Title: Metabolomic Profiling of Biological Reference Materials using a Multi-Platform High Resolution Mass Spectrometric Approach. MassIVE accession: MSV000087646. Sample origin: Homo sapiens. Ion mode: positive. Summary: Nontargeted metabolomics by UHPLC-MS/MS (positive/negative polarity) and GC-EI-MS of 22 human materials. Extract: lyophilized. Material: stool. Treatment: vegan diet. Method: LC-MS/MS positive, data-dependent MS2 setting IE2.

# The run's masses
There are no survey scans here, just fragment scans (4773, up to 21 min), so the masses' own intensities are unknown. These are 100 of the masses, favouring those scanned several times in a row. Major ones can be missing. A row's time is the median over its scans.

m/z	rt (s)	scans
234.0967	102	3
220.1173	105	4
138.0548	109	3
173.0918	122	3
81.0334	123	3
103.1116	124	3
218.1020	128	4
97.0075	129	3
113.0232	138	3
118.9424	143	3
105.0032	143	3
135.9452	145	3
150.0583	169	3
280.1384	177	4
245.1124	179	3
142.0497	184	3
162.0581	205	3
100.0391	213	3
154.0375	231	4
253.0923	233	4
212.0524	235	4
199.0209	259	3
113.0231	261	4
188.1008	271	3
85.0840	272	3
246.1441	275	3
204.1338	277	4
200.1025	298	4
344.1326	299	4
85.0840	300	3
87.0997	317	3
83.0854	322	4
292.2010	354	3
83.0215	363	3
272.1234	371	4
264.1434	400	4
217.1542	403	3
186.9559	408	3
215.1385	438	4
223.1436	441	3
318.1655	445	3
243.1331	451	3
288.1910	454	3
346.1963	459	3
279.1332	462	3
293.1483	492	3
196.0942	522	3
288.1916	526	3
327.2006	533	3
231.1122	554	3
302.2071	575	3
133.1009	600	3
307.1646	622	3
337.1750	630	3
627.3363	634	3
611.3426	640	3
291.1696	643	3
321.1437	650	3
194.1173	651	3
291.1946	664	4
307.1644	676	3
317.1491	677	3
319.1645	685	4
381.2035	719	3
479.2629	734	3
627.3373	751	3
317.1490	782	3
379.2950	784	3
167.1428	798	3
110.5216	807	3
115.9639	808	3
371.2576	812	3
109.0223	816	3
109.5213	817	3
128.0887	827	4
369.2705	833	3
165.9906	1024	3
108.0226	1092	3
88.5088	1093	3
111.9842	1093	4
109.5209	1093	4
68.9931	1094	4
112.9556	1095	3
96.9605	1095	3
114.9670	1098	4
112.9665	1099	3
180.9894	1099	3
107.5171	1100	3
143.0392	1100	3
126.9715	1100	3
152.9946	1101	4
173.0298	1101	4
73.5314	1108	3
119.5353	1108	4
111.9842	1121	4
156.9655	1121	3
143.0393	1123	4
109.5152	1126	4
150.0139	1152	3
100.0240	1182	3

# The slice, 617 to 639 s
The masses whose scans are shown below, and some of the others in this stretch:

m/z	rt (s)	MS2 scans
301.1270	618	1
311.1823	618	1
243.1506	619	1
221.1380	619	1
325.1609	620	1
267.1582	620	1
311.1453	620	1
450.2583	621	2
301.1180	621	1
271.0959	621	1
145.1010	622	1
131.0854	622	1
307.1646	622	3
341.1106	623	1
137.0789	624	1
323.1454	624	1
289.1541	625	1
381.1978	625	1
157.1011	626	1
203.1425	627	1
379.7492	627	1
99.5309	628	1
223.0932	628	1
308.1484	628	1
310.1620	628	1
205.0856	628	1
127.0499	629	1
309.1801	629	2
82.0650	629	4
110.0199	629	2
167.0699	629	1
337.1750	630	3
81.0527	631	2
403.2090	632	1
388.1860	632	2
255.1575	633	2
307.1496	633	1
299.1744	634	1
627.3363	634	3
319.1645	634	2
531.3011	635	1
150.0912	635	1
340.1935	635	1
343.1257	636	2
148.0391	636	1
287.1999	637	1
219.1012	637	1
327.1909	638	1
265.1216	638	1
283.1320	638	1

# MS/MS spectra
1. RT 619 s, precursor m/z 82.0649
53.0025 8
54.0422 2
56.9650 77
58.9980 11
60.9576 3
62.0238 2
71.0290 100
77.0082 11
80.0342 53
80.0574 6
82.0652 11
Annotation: Ion formula C5H8N+; adduct and structure open. Another ion of the same compound would help confirm this. Much of the strong signal is not assigned to this ion.

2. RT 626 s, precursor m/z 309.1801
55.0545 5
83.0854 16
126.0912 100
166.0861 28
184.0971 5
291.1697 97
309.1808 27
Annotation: C16H25N2O4+ fits the precursor's mass; [M+H]+ of C16H24N2O4. Structure not assigned.
Annotated peaks:
  55.0545 C4H7+
  83.0854 C6H11+
  126.0912 C7H12NO+
  166.0861 C9H12NO2+
  184.0971 C9H14NO3+
  291.1697 C16H23N2O3+ (H2O lost)
  309.1808 C16H25N2O4+ (precursor)

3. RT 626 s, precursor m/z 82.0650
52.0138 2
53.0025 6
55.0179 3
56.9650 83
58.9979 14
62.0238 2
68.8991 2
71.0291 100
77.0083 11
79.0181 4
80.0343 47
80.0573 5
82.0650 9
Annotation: Ion formula C5H8N+; adduct and structure open. Another ion of the same compound would help confirm this. Much of the strong signal is not assigned to this ion.

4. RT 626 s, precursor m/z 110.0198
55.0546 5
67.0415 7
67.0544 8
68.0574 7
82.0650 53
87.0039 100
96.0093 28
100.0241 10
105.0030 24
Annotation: Reads as inorganic or metal-containing ion. This scan alone may not settle the call.

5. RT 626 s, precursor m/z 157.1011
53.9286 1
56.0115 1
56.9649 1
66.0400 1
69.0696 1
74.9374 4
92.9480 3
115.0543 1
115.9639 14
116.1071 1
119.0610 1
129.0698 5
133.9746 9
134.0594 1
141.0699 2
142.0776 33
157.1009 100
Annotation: Ion formula probably C12H13+.
Annotated peaks:
  129.0698 C10H9+ (C2H4 lost)
  141.0699 C11H9+ (CH4 lost)
  142.0776 C11H10+•
  157.1009 C12H13+ (precursor)

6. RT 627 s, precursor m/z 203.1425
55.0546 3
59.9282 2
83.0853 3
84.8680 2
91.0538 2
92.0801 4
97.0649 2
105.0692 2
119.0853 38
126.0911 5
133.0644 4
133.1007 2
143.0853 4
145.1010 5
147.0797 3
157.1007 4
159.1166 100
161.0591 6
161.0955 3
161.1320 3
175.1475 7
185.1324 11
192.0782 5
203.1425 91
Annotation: Ion formula C14H19O+; adduct and structure open.
Annotated peaks:
  119.0853 C9H11+ (C5H8O lost)
  143.0853 C11H11+ (C3H8O lost)
  145.1010 C11H13+ (C3H6O lost)
  159.1166 C12H15+ (C2H4O lost)
  175.1475 C13H19+ (CO lost)
  185.1324 C14H17+ (H2O lost)
  203.1425 C14H19O+ (precursor)

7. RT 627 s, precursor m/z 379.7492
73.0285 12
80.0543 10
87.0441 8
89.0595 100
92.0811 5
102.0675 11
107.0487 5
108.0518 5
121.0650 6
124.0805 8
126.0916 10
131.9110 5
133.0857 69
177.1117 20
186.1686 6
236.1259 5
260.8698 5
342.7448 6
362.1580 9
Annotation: By mass alone: 133.0857 C6H13O3+, 126.0916 C7H12NO+, 121.0650 C8H9O+, 89.0595 C4H9O2+, 87.0441 C4H7O2+, 73.0285 C3H5O2+. Commonly read as 133.0857 (polyethylene glycol unit), 89.0595 (polyethylene glycol unit), though other structures fit. Formula: undetermined. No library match.

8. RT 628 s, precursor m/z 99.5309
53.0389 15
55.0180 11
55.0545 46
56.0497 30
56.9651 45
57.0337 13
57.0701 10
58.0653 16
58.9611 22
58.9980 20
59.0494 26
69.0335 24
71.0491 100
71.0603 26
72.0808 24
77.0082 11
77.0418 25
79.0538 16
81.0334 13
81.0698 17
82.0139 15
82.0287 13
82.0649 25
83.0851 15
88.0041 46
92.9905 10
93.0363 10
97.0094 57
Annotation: Formula: undetermined. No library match.

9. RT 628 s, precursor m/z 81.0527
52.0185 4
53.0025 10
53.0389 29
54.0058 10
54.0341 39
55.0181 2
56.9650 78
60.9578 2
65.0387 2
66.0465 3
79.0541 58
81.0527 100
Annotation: Formula: undetermined. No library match.

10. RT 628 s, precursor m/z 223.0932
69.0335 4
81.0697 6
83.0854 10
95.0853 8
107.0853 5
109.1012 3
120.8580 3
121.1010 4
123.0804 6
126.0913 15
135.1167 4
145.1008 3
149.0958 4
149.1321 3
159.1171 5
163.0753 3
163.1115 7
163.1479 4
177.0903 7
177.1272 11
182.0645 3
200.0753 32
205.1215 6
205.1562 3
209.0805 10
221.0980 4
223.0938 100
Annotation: By mass alone: 123.0804 C8H11O+, 121.1010 C9H13+, 109.1012 C8H13+, 107.0853 C8H11+, 95.0853 C7H11+, 83.0854 C6H11+, 81.0697 C6H9+, 69.0335 C4H5O+. Formula: undetermined. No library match.

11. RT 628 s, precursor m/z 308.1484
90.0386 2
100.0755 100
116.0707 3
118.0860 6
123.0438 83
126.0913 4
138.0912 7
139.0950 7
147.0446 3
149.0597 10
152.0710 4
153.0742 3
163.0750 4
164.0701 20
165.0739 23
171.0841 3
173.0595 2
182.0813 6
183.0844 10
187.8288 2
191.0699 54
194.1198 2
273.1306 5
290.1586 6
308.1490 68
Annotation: Ion formula C16H22NO5+; adduct and structure open.
Annotated peaks:
  100.0755 C5H10NO+
  118.0860 C5H12NO2+
  123.0438 C7H7O2+
  138.0912 C8H12NO+
  149.0597 C9H9O2+
  163.0750 C10H11O2+
  164.0701 C9H10NO2+
  182.0813 C9H12NO3+
  191.0699 C11H11O3+
  308.1490 C16H22NO5+ (precursor)

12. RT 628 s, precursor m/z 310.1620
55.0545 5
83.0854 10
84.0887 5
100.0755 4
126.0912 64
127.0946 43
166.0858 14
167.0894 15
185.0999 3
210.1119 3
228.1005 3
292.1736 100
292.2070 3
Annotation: By mass alone: 126.0912 C7H12NO+, 83.0854 C6H11+. Formula: undetermined. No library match.

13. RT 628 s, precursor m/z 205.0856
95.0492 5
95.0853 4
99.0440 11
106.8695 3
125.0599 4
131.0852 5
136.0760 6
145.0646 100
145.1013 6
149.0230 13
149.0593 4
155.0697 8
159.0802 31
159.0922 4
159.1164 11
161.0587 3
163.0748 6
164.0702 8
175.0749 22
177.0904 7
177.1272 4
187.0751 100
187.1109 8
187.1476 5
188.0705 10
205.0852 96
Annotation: Ion formula C12H13O3+; adduct and structure open.
Chance of each structure for C12H12O3 [M+H]+:
  0.04 3-(3-oxo-1,2-dihydroinden-5-yl)propanoic acid, O=C(O)CCc1ccc2c(c1)C(=O)CC2
  0.04 2-(6-methyl-3-oxo-1,2-dihydroinden-1-yl)acetic acid, Cc1ccc2c(c1)C(CC(=O)O)CC2=O
  0.03 2-(5-methyl-3-oxo-1,2-dihydroinden-1-yl)acetic acid, Cc1ccc2c(c1)C(=O)CC2CC(=O)O
  0.89 something else
Annotated peaks:
  95.0492 C6H7O+
  99.0440 C5H7O2+
  125.0599 C7H9O2+ (C5H4O lost)
  131.0852 C10H11+ (C2H2O3 lost)
  145.0646 C10H9O+ (C2H4O2 lost)
  149.0230 C8H5O3+ (C4H8 lost)
  149.0593 C9H9O2+ (C3H4O lost)
  155.0697 C8H11O3+ (C4H2 lost)
  159.0802 C11H11O+ (CH2O2 lost)
  163.0748 C10H11O2+ (C2H2O lost)
  175.0749 C11H11O2+ (CH2O lost)
  177.0904 C11H13O2+ (CO lost)
  187.0751 C12H11O2+ (H2O lost)
  205.0852 C12H13O3+ (precursor)

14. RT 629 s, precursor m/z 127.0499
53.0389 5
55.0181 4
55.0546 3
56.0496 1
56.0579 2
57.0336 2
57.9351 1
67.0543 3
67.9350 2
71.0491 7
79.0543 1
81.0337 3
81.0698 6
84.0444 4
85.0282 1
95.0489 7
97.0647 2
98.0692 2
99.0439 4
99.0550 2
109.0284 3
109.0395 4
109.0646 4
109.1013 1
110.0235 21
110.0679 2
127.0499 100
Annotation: [M+H]+ of C5H6N2O2, probably Thymine, Cc1cnc(O)nc1O.
Chance of each structure for C5H6N2O2 [M+H]+:
  0.85 Thymine, Cc1cnc(O)nc1O
  0.15 something else
Annotated peaks:
  53.0389 C4H5+ (CH2N2O2 lost)
  55.0181 C3H3O+ (C2H4N2O lost)
  55.0546 C4H7+ (CN2O2 lost)
  56.0496 C3H6N+ (C2HNO2 lost)
  57.0336 C3H5O+ (C2H2N2O lost)
  71.0491 C4H7O+ (CN2O lost)
  84.0444 C4H6NO+ (HNCO lost)
  85.0282 C4H5O2+ (CH2N2 lost)
  99.0550 C4H7N2O+ (CO lost)
  109.0395 C5H5N2O+ (H2O lost)
  110.0235 C5H4NO2+ (NH3 lost)
  127.0499 C5H7N2O2+ (precursor)

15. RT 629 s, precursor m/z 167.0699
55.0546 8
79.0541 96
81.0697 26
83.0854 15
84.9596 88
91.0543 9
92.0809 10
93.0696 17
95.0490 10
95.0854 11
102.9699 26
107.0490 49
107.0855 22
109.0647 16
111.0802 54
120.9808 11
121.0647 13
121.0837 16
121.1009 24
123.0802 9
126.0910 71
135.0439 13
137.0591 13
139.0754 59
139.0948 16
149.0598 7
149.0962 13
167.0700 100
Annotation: Ion formula C9H11O3+; adduct and structure open.
Annotated peaks:
  55.0546 C4H7+
  79.0541 C6H7+ (C3H4O3 lost)
  81.0697 C6H9+ (C3H2O3 lost)
  83.0854 C6H11+ (C3O3 lost)
  91.0543 C7H7+ (C2H4O3 lost)
  93.0696 C7H9+ (C2H2O3 lost)
  95.0490 C6H7O+ (C3H4O2 lost)
  95.0854 C7H11+ (C2O3 lost)
  107.0490 C7H7O+ (C2H4O2 lost)
  109.0647 C7H9O+ (C2H2O2 lost)
  111.0802 C7H11O+ (C2O2 lost)
  121.0647 C8H9O+ (CH2O2 lost)
  123.0802 C8H11O+ (CO2 lost)
  135.0439 C8H7O2+ (CH4O lost)
  137.0591 C8H9O2+ (CH2O lost)
  139.0754 C8H11O2+ (CO lost)
  149.0598 C9H9O2+ (H2O lost)
  167.0700 C9H11O3+ (precursor)

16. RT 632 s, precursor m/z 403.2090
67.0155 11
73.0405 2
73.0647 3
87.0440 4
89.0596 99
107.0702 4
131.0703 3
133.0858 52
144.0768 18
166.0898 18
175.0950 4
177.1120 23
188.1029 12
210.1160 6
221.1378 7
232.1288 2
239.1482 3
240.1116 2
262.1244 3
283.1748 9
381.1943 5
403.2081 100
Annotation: By mass alone: 144.0768 C5H10N3O2+, 133.0858 C6H13O3+, 89.0596 C4H9O2+. Commonly read as 133.0858 (polyethylene glycol unit), 89.0596 (polyethylene glycol unit), though other structures fit. Formula: undetermined. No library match.

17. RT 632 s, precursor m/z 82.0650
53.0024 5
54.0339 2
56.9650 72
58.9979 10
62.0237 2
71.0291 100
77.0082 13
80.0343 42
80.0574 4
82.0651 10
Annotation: Ion formula C5H8N+; adduct and structure open. Another ion of the same compound would help confirm this. Much of the strong signal is not assigned to this ion.

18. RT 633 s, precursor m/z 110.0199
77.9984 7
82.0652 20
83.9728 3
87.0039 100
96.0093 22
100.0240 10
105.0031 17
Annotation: Reads as inorganic or metal-containing ion. This scan alone may not settle the call.

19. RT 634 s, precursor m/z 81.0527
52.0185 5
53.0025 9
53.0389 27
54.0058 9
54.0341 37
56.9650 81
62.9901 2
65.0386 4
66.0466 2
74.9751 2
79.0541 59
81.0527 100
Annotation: Formula: undetermined. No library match.

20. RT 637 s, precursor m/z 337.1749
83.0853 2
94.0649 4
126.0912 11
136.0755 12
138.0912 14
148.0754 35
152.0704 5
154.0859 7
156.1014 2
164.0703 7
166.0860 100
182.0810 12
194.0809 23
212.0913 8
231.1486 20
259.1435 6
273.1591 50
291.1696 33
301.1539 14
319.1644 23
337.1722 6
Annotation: Likely formula C17H24N2O5 ([M+H]+, ion C17H25N2O5+).
Annotated peaks:
  126.0912 C7H12NO+
  136.0755 C8H10NO+
  138.0912 C8H12NO+
  148.0754 C9H10NO+
  152.0704 C8H10NO2+
  154.0859 C8H12NO2+
  164.0703 C9H10NO2+
  166.0860 C9H12NO2+
  182.0810 C9H12NO3+
  194.0809 C10H12NO3+
  212.0913 C10H14NO4+
  231.1486 C14H19N2O+
  259.1435 C15H19N2O2+ (C2H6O3 lost)
  273.1591 C16H21N2O2+ (CH2O2 + H2O lost)
  291.1696 C16H23N2O3+ (CH2O2 lost)
  301.1539 C17H21N2O3+ (2 H2O lost)
  319.1644 C17H23N2O4+ (H2O lost)
  337.1722 C17H25N2O5+ (precursor)

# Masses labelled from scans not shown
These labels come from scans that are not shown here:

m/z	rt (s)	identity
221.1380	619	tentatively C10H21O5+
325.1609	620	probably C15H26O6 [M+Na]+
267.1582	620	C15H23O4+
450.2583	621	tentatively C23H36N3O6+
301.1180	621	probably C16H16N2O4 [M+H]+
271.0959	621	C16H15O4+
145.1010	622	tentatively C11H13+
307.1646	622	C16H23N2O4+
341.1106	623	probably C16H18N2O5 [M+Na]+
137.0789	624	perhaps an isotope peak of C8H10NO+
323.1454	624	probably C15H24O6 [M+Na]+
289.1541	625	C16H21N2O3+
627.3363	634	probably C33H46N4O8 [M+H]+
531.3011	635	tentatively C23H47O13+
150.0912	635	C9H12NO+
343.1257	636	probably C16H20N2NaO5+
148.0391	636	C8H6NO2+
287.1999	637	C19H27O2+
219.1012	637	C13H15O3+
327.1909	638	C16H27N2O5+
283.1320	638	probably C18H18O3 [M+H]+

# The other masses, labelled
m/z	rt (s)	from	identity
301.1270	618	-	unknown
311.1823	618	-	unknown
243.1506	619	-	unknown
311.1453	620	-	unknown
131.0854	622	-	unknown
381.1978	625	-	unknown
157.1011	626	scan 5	tentatively C12H13+
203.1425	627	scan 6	C14H19O+
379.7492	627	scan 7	unknown
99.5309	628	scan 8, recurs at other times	unknown (perhaps background, or a peak's tail)
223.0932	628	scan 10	unknown
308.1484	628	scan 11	C16H22NO5+
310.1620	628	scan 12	unknown
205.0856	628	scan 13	C12H13O3+
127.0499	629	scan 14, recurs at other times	likely Thymine, C5H6N2O2 [M+H]+ (perhaps background, or a peak's tail)
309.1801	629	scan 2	probably C16H24N2O4 [M+H]+
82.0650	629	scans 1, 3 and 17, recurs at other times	probably C5H8N+ (the spectrum may be mixed) (perhaps background, or a peak's tail)
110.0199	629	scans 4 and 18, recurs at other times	probably an inorganic or metal-containing ion (perhaps background, or a peak's tail)
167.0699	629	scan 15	C9H11O3+
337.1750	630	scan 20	probably C17H24N2O5 [M+H]+
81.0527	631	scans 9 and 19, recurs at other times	unknown (perhaps background, or a peak's tail)
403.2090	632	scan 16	unknown
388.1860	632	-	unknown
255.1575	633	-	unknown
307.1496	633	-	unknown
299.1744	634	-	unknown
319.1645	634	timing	probably [M+H-H2O]+ of the molecule that gives 337.1750 (C17H24N2O5)
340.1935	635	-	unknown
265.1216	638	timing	probably [M+H-H2O]+ of the molecule that gives 283.1320 (C18H18O3)

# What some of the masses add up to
- At 630 s, 2 masses probably come from one molecule, C17H24N2O5: 337.1750 [M+H]+ and 319.1645 [M+H-H2O]+.
- At 638 s, 2 masses probably come from one molecule, C18H18O3: 283.1320 [M+H]+ and 265.1216 [M+H-H2O]+.